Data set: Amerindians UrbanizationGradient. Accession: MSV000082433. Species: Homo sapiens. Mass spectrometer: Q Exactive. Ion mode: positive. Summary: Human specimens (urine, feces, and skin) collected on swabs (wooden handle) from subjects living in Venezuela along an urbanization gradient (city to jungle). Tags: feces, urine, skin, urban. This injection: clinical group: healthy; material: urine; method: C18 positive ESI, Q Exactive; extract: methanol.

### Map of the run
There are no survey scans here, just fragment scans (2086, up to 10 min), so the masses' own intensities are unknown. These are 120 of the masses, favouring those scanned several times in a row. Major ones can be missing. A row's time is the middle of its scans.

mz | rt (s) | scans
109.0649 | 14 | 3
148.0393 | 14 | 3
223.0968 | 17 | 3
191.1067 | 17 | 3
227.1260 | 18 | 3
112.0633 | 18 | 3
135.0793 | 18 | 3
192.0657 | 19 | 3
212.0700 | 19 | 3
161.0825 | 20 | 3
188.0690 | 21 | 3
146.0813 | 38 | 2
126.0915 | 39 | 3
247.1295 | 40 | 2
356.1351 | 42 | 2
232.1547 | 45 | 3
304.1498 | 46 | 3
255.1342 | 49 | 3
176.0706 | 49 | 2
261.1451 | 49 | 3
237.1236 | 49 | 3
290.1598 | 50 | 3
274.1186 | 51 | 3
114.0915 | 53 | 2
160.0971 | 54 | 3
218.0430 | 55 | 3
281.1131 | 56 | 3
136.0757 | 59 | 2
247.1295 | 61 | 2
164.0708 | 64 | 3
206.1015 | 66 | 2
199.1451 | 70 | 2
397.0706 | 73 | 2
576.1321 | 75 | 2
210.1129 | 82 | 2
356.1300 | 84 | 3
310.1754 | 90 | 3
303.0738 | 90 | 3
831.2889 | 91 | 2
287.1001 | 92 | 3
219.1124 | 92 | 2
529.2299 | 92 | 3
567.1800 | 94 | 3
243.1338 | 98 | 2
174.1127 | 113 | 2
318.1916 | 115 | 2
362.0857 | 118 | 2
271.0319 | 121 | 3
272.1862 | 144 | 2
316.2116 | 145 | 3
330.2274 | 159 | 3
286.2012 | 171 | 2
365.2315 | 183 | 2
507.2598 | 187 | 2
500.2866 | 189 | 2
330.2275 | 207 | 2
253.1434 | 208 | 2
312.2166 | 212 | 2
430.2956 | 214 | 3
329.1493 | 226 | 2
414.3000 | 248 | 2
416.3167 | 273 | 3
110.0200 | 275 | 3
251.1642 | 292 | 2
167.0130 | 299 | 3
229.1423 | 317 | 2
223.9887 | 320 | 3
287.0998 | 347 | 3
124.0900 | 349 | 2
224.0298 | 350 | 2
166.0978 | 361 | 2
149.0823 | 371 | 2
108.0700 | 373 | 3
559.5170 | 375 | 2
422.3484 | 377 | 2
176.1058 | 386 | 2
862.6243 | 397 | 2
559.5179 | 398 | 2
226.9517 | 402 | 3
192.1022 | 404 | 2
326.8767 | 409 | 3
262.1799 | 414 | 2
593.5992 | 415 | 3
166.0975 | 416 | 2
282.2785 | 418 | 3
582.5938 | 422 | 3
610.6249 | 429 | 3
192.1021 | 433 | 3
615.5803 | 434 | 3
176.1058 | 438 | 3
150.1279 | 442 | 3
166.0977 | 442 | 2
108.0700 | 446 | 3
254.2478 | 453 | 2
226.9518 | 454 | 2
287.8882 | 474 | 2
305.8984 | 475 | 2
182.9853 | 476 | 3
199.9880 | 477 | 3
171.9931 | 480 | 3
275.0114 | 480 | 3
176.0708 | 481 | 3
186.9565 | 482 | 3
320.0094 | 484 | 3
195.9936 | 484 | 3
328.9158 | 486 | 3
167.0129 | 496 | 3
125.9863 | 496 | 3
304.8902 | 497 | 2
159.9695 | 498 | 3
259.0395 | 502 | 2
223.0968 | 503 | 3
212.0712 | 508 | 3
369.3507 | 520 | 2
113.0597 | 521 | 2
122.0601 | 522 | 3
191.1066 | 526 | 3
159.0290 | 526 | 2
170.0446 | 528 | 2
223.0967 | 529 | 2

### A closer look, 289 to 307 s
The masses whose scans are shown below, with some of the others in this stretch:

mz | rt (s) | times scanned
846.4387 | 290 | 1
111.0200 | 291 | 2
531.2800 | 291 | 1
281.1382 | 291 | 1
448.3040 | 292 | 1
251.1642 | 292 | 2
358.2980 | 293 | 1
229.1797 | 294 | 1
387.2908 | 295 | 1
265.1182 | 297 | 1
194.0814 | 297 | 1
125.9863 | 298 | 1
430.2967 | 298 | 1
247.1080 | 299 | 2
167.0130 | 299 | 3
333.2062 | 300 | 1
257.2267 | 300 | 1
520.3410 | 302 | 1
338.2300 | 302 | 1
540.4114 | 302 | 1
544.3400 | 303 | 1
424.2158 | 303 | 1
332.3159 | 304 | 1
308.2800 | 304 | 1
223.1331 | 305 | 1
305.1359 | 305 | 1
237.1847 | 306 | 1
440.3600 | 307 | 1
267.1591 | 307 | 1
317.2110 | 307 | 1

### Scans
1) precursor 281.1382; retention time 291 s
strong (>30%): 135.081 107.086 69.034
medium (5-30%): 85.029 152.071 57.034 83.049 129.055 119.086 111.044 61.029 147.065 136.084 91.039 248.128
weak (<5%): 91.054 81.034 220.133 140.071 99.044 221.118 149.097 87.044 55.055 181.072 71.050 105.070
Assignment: Composition C15H21O5+; not identified further.
Peaks: 57.034 = C3H5O+; 61.029 = C2H5O2+; 69.034 = C4H5O+; 83.049 = C5H7O+; 85.029 = C4H5O2+; 91.039 = C3H7O3+; 91.054 = C7H7+; 107.086 = C8H11+; 111.044 = C6H7O2+; 119.086 = C9H11+; 129.055 = C6H9O3+; 135.081 = C9H11O+; 147.065 = C6H11O4+
Candidates for C15H22O6 [M+H-H2O]+, with the chance of each: 0.27 Cc1ccc(C2OC(CO)C(O)C(C(O)CO)O2)cc1C; 0.09 Cc1ccc(C2OCC(O)C(C(O)C(O)CO)O2)cc1C; 0.07 Cc1ccc(C2OCC(O)C(C(O)C(O)CO)O2)c(C)c1; 0.57 not listed

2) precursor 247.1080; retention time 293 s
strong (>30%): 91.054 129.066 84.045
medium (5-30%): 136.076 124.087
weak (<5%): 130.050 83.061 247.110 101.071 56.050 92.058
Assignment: Neutral formula C13H14N2O3 ([M+H]+); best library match Antineoplaston A10, SMILES O=C1CCC(NC(=O)Cc2ccccc2)C(=O)N1.
Peaks: 56.050 = C3H6N+; 83.061 = C4H7N2+; 84.045 = C4H6NO+; 91.054 = C7H7+ benzyl/tropylium; 101.071 = C4H9N2O+; 129.066 = C5H9N2O2+ (piece *NC1CCC(=O)NC1=O); 136.076 = C8H10NO+ (piece *NC(=O)Cc1ccccc1); 247.110 = C13H15N2O3+ precursor

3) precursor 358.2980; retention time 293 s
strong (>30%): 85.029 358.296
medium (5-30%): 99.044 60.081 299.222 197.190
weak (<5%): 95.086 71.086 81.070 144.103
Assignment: Composition C20H40NO4+; not identified further.
Peaks: 60.081 = C3H10N+; 71.086 = C5H11+; 85.029 = C4H5O2+; 95.086 = C7H11+; 99.044 = C5H7O2+; 197.190 = C13H25O+; 299.222 = C17H31O4+ loss of C3H9N; 358.296 = C20H40NO4+ precursor

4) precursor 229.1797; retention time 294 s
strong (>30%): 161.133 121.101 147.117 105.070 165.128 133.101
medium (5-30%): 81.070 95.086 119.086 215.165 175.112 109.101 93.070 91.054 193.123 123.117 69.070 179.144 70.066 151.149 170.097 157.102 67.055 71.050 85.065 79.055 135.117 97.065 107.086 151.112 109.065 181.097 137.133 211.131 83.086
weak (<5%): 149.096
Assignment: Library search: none. Formula: undetermined. Fragments with one fitting formula: 151.149 C11H19+, 137.133 C10H17+, 123.117 C9H15+, 109.101 C8H13+, 97.065 C6H9O+, 95.086 C7H11+, 85.065 C5H9O+, 83.086 C6H11+, 81.070 C6H9+, 71.050 C4H7O+, 69.070 C5H9+, 67.055 C5H7+.

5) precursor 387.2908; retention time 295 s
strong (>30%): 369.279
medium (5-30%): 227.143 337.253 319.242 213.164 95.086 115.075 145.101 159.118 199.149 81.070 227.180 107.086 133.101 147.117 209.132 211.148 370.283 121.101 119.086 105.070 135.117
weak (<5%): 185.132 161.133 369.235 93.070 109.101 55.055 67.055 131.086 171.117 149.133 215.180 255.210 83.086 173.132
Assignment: Composition C25H39O3+; not identified further.
Peaks: 55.055 = C4H7+; 67.055 = C5H7+; 81.070 = C6H9+; 93.070 = C7H9+; 95.086 = C7H11+; 105.070 = C8H9+; 107.086 = C8H11+; 109.101 = C8H13+; 115.075 = C6H11O2+; 119.086 = C9H11+; 121.101 = C9H13+; 131.086 = C10H11+; 133.101 = C10H13+; 135.117 = C10H15+; 145.101 = C11H13+; 147.117 = C11H15+; 159.118 = C12H15+; 161.133 = C12H17+; 171.117 = C13H15+; 185.132 = C14H17+; 199.149 = C15H19+; 209.132 = C16H17+; 211.148 = C16H19+; 213.164 = C16H21+; 227.143 = C16H19O+; 227.180 = C17H23+; 319.242 = C24H31+; 337.253 = C24H33O+; 369.279 = C25H37O2+ loss of H2O

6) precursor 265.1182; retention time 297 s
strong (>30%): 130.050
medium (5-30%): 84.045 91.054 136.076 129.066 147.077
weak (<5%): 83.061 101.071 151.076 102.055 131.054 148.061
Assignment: Phenylacetylglutamine, C13H16N2O4, [M+H]+, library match (level 2). SMILES NC(=O)CCC(NC(=O)Cc1ccccc1)C(=O)O.
Peaks: 83.061 = C4H7N2+; 84.045 = C4H6NO+; 91.054 = C7H7+ benzyl/tropylium; 101.071 = C4H9N2O+; 102.055 = C4H8NO2+; 129.066 = C5H9N2O2+; 130.050 = C5H8NO3+ (piece *C(CCC(N)=O)C(=O)O); 136.076 = C8H10NO+ (piece *NC(=O)Cc1ccccc1); 147.077 = C5H11N2O3+ (piece *NC(CCC(N)=O)C(=O)O)

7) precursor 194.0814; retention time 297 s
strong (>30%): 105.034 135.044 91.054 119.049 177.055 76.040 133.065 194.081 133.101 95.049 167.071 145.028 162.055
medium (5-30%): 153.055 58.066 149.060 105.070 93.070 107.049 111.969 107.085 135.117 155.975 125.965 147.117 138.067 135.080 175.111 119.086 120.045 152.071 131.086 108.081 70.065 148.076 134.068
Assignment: Likely formula C10H11NO3 ([M+H]+, ion C10H12NO3+).
Peaks: 58.066 = C3H8N+; 70.065 = C4H8N+; 76.040 = C2H6NO2+; 91.054 = C7H7+; 93.070 = C7H9+; 95.049 = C6H7O+ loss of C4H5NO2; 105.034 = C7H5O+ loss of C3H7NO2; 105.070 = C8H9+ loss of C2H3NO3; 107.049 = C7H7O+ loss of C3H5NO2; 107.085 = C8H11+ loss of C2HNO3; 108.081 = C7H10N+ loss of C3H2O3; 119.049 = C8H7O+ loss of C2H5NO2; 119.086 = C9H11+ loss of CHNO3; 120.045 = C7H6NO+ loss of C3H6O2; 133.065 = C9H9O+ loss of CH3NO2; 135.044 = C8H7O2+ loss of C2H5NO; 135.080 = C9H11O+ loss of CHNO2; 145.028 = C9H5O2+; 148.076 = C9H10NO+ loss of CH2O2; 149.060 = C9H9O2+ loss of CH3NO; 152.071 = C8H10NO2+ loss of C2H2O; 153.055 = C8H9O3+ loss of C2H3N; 162.055 = C9H8NO2+ loss of CH4O; 167.071 = C9H11O3+ loss of HCN; 177.055 = C10H9O3+ loss of NH3; 194.081 = C10H12NO3+ precursor

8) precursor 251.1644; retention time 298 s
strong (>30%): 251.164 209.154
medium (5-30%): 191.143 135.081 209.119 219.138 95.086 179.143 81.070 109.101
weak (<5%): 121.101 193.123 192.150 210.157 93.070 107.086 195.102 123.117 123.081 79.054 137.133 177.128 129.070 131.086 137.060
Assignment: Likely formula C15H22O3 ([M+H]+, ion C15H23O3+).
Peaks: 81.070 = C6H9+; 93.070 = C7H9+; 95.086 = C7H11+; 107.086 = C8H11+; 109.101 = C8H13+; 121.101 = C9H13+; 135.081 = C9H11O+; 179.143 = C12H19O+ loss of C3H4O2; 191.143 = C13H19O+ loss of C2H4O2; 193.123 = C12H17O2+ loss of C3H6O; 209.154 = C13H21O2+ loss of C2H2O; 219.138 = C14H19O2+ loss of CH4O; 251.164 = C15H23O3+ precursor

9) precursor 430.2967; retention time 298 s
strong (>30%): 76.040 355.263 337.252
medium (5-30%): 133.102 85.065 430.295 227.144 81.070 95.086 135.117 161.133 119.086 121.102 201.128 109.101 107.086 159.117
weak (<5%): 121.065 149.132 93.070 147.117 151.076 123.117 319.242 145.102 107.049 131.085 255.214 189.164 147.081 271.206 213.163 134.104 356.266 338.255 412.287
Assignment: Formula only (level 4): ion C26H40NO4+; adduct uncertain.
Peaks: 76.040 = C2H6NO2+; 81.070 = C6H9+; 85.065 = C5H9O+; 95.086 = C7H11+; 107.086 = C8H11+; 109.101 = C8H13+; 119.086 = C9H11+; 121.102 = C9H13+; 133.102 = C10H13+; 135.117 = C10H15+; 159.117 = C12H15+; 161.133 = C12H17+; 201.128 = C14H17O+; 227.144 = C16H19O+; 337.252 = C24H33O+ loss of C2H7NO3; 355.263 = C24H35O2+ loss of C2H5NO2; 430.295 = C26H40NO4+ precursor

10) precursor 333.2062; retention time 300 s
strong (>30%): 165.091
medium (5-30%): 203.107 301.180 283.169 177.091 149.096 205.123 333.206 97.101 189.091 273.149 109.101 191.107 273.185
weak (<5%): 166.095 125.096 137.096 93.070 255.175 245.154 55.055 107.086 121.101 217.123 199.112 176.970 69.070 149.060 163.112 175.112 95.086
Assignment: Likely formula C20H28O4 ([M+H]+, ion C20H29O4+).
Peaks: 97.101 = C7H13+; 109.101 = C8H13+; 149.096 = C10H13O+; 165.091 = C10H13O2+; 177.091 = C11H13O2+; 189.091 = C12H13O2+; 191.107 = C12H15O2+; 203.107 = C13H15O2+; 205.123 = C13H17O2+; 273.149 = C17H21O3+ loss of C3H8O; 273.185 = C18H25O2+ loss of C2H4O2; 283.169 = C19H23O2+; 301.180 = C19H25O3+ loss of CH4O; 333.206 = C20H29O4+ precursor

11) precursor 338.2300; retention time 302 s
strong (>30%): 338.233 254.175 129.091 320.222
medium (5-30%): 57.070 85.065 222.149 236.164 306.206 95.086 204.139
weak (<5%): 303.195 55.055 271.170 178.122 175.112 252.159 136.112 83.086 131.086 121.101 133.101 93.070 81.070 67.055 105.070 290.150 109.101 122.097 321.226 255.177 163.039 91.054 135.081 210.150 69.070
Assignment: Ion formula probably C19H32NO4+.
Peaks: 55.055 = C4H7+; 57.070 = C4H9+; 83.086 = C6H11+; 85.065 = C5H9O+; 95.086 = C7H11+; 121.101 = C9H13+; 129.091 = C7H13O2+; 131.086 = C10H11+; 133.101 = C10H13+; 136.112 = C9H14N+; 175.112 = C12H15O+; 178.122 = C11H16NO+; 204.139 = C13H18NO+; 222.149 = C13H20NO2+; 236.164 = C14H22NO2+; 252.159 = C14H22NO3+ loss of C5H10O; 254.175 = C14H24NO3+ loss of C5H8O; 271.170 = C18H23O2+; 303.195 = C19H27O3+ loss of H2O + NH3; 306.206 = C18H28NO3+ loss of CH4O; 320.222 = C19H30NO3+ loss of H2O; 338.233 = C19H32NO4+ precursor

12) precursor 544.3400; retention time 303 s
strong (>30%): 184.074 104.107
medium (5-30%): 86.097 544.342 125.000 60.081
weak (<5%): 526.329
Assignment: Fragments are those of a lysophosphatidylcholine. Mass fits LPC 20:4, C28H50NO7P, as [M+H]+.
Peaks: 60.081 = C3H10N+; 86.097 = C5H12N+; 104.107 = C5H14NO+; 125.000 = C2H6O4P+; 184.074 = C5H15NO4P+; 526.329 = C28H49NO6P+ loss of H2O; 544.342 = C28H51NO7P+ precursor

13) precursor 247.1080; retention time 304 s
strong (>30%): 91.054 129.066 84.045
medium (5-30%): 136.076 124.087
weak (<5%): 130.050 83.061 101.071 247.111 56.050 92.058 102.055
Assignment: C13H14N2O3, seen as [M+H]+. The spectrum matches Antineoplaston A10, N1C(=O)CCC(NC(=O)Cc2ccccc2)C1=O (MSI level 2).
Peaks: 56.050 = C3H6N+; 83.061 = C4H7N2+; 84.045 = C4H6NO+; 91.054 = C7H7+ benzyl/tropylium; 101.071 = C4H9N2O+; 129.066 = C5H9N2O2+ (piece *NC1CCC(=O)NC1=O); 136.076 = C8H10NO+ (piece *NC(=O)Cc1ccccc1); 247.111 = C13H15N2O3+ precursor

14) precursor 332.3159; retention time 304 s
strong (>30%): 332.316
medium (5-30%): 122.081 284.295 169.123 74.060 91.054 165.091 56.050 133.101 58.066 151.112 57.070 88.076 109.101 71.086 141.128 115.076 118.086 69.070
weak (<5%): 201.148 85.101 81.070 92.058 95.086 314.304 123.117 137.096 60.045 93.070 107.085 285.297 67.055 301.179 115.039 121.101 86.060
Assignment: Ion formula probably C19H42NO3+.
Peaks: 56.050 = C3H6N+; 57.070 = C4H9+; 58.066 = C3H8N+; 60.045 = C2H6NO+; 67.055 = C5H7+; 69.070 = C5H9+; 71.086 = C5H11+; 74.060 = C3H8NO+; 81.070 = C6H9+; 85.101 = C6H13+; 86.060 = C4H8NO+; 88.076 = C4H10NO+; 91.054 = C7H7+; 93.070 = C7H9+; 95.086 = C7H11+; 107.085 = C8H11+; 109.101 = C8H13+; 115.076 = C6H11O2+; 118.086 = C5H12NO2+; 121.101 = C9H13+; 122.081 = C4H12NO3+; 123.117 = C9H15+; 133.101 = C10H13+; 137.096 = C9H13O+; 141.128 = C9H17O+; 151.112 = C10H15O+; 169.123 = C10H17O2+; 284.295 = C18H38NO+ loss of CH4O2; 314.304 = C19H40NO2+ loss of H2O; 332.316 = C19H42NO3+ precursor

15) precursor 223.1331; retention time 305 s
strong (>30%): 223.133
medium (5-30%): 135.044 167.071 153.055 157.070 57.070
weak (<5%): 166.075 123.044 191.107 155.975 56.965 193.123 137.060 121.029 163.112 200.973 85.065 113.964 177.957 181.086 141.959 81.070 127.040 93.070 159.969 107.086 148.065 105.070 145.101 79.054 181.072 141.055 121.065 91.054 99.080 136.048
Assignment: Composition C13H19O3+; not identified further.
Peaks: 57.070 = C4H9+; 81.070 = C6H9+; 85.065 = C5H9O+; 93.070 = C7H9+; 121.029 = C7H5O2+; 123.044 = C7H7O2+; 127.040 = C6H7O3+ loss of C7H12; 135.044 = C8H7O2+ loss of C5H12O; 137.060 = C8H9O2+ loss of C5H10O; 153.055 = C8H9O3+ loss of C5H10; 163.112 = C11H15O+ loss of C2H4O2; 167.071 = C9H11O3+ loss of C4H8; 181.086 = C10H13O3+ loss of C3H6; 191.107 = C12H15O2+ loss of CH4O; 193.123 = C12H17O2+ loss of CH2O; 223.133 = C13H19O3+ precursor

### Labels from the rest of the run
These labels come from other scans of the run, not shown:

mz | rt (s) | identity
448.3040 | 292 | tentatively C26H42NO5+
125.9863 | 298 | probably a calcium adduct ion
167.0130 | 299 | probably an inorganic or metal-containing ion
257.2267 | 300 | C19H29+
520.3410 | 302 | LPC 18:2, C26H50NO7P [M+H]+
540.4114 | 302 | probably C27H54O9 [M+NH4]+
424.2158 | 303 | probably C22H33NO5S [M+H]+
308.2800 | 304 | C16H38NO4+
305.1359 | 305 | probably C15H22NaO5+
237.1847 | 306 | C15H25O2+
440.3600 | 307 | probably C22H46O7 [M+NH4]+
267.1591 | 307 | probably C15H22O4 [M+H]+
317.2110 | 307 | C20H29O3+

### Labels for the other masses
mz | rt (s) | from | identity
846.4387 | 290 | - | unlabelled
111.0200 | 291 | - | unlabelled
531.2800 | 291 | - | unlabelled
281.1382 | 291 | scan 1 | C15H21O5+
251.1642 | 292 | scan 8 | probably C15H22O3 [M+H]+
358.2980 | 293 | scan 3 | C20H40NO4+
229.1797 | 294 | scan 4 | unlabelled
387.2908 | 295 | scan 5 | C25H39O3+
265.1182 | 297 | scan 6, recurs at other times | putatively Phenylacetylglutamine, C13H16N2O4 [M+H]+ (perhaps background, or a peak's tail)
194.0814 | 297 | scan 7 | probably C10H11NO3 [M+H]+
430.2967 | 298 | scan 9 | C26H40NO4+
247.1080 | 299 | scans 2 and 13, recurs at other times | putatively Antineoplaston A10, C13H14N2O3 [M+H]+ (perhaps background, or a peak's tail)
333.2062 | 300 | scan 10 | probably C20H28O4 [M+H]+
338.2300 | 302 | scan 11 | tentatively C19H32NO4+
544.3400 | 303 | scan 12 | LPC 20:4, C28H50NO7P [M+H]+
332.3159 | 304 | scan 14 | tentatively C19H42NO3+
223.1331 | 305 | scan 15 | C13H19O3+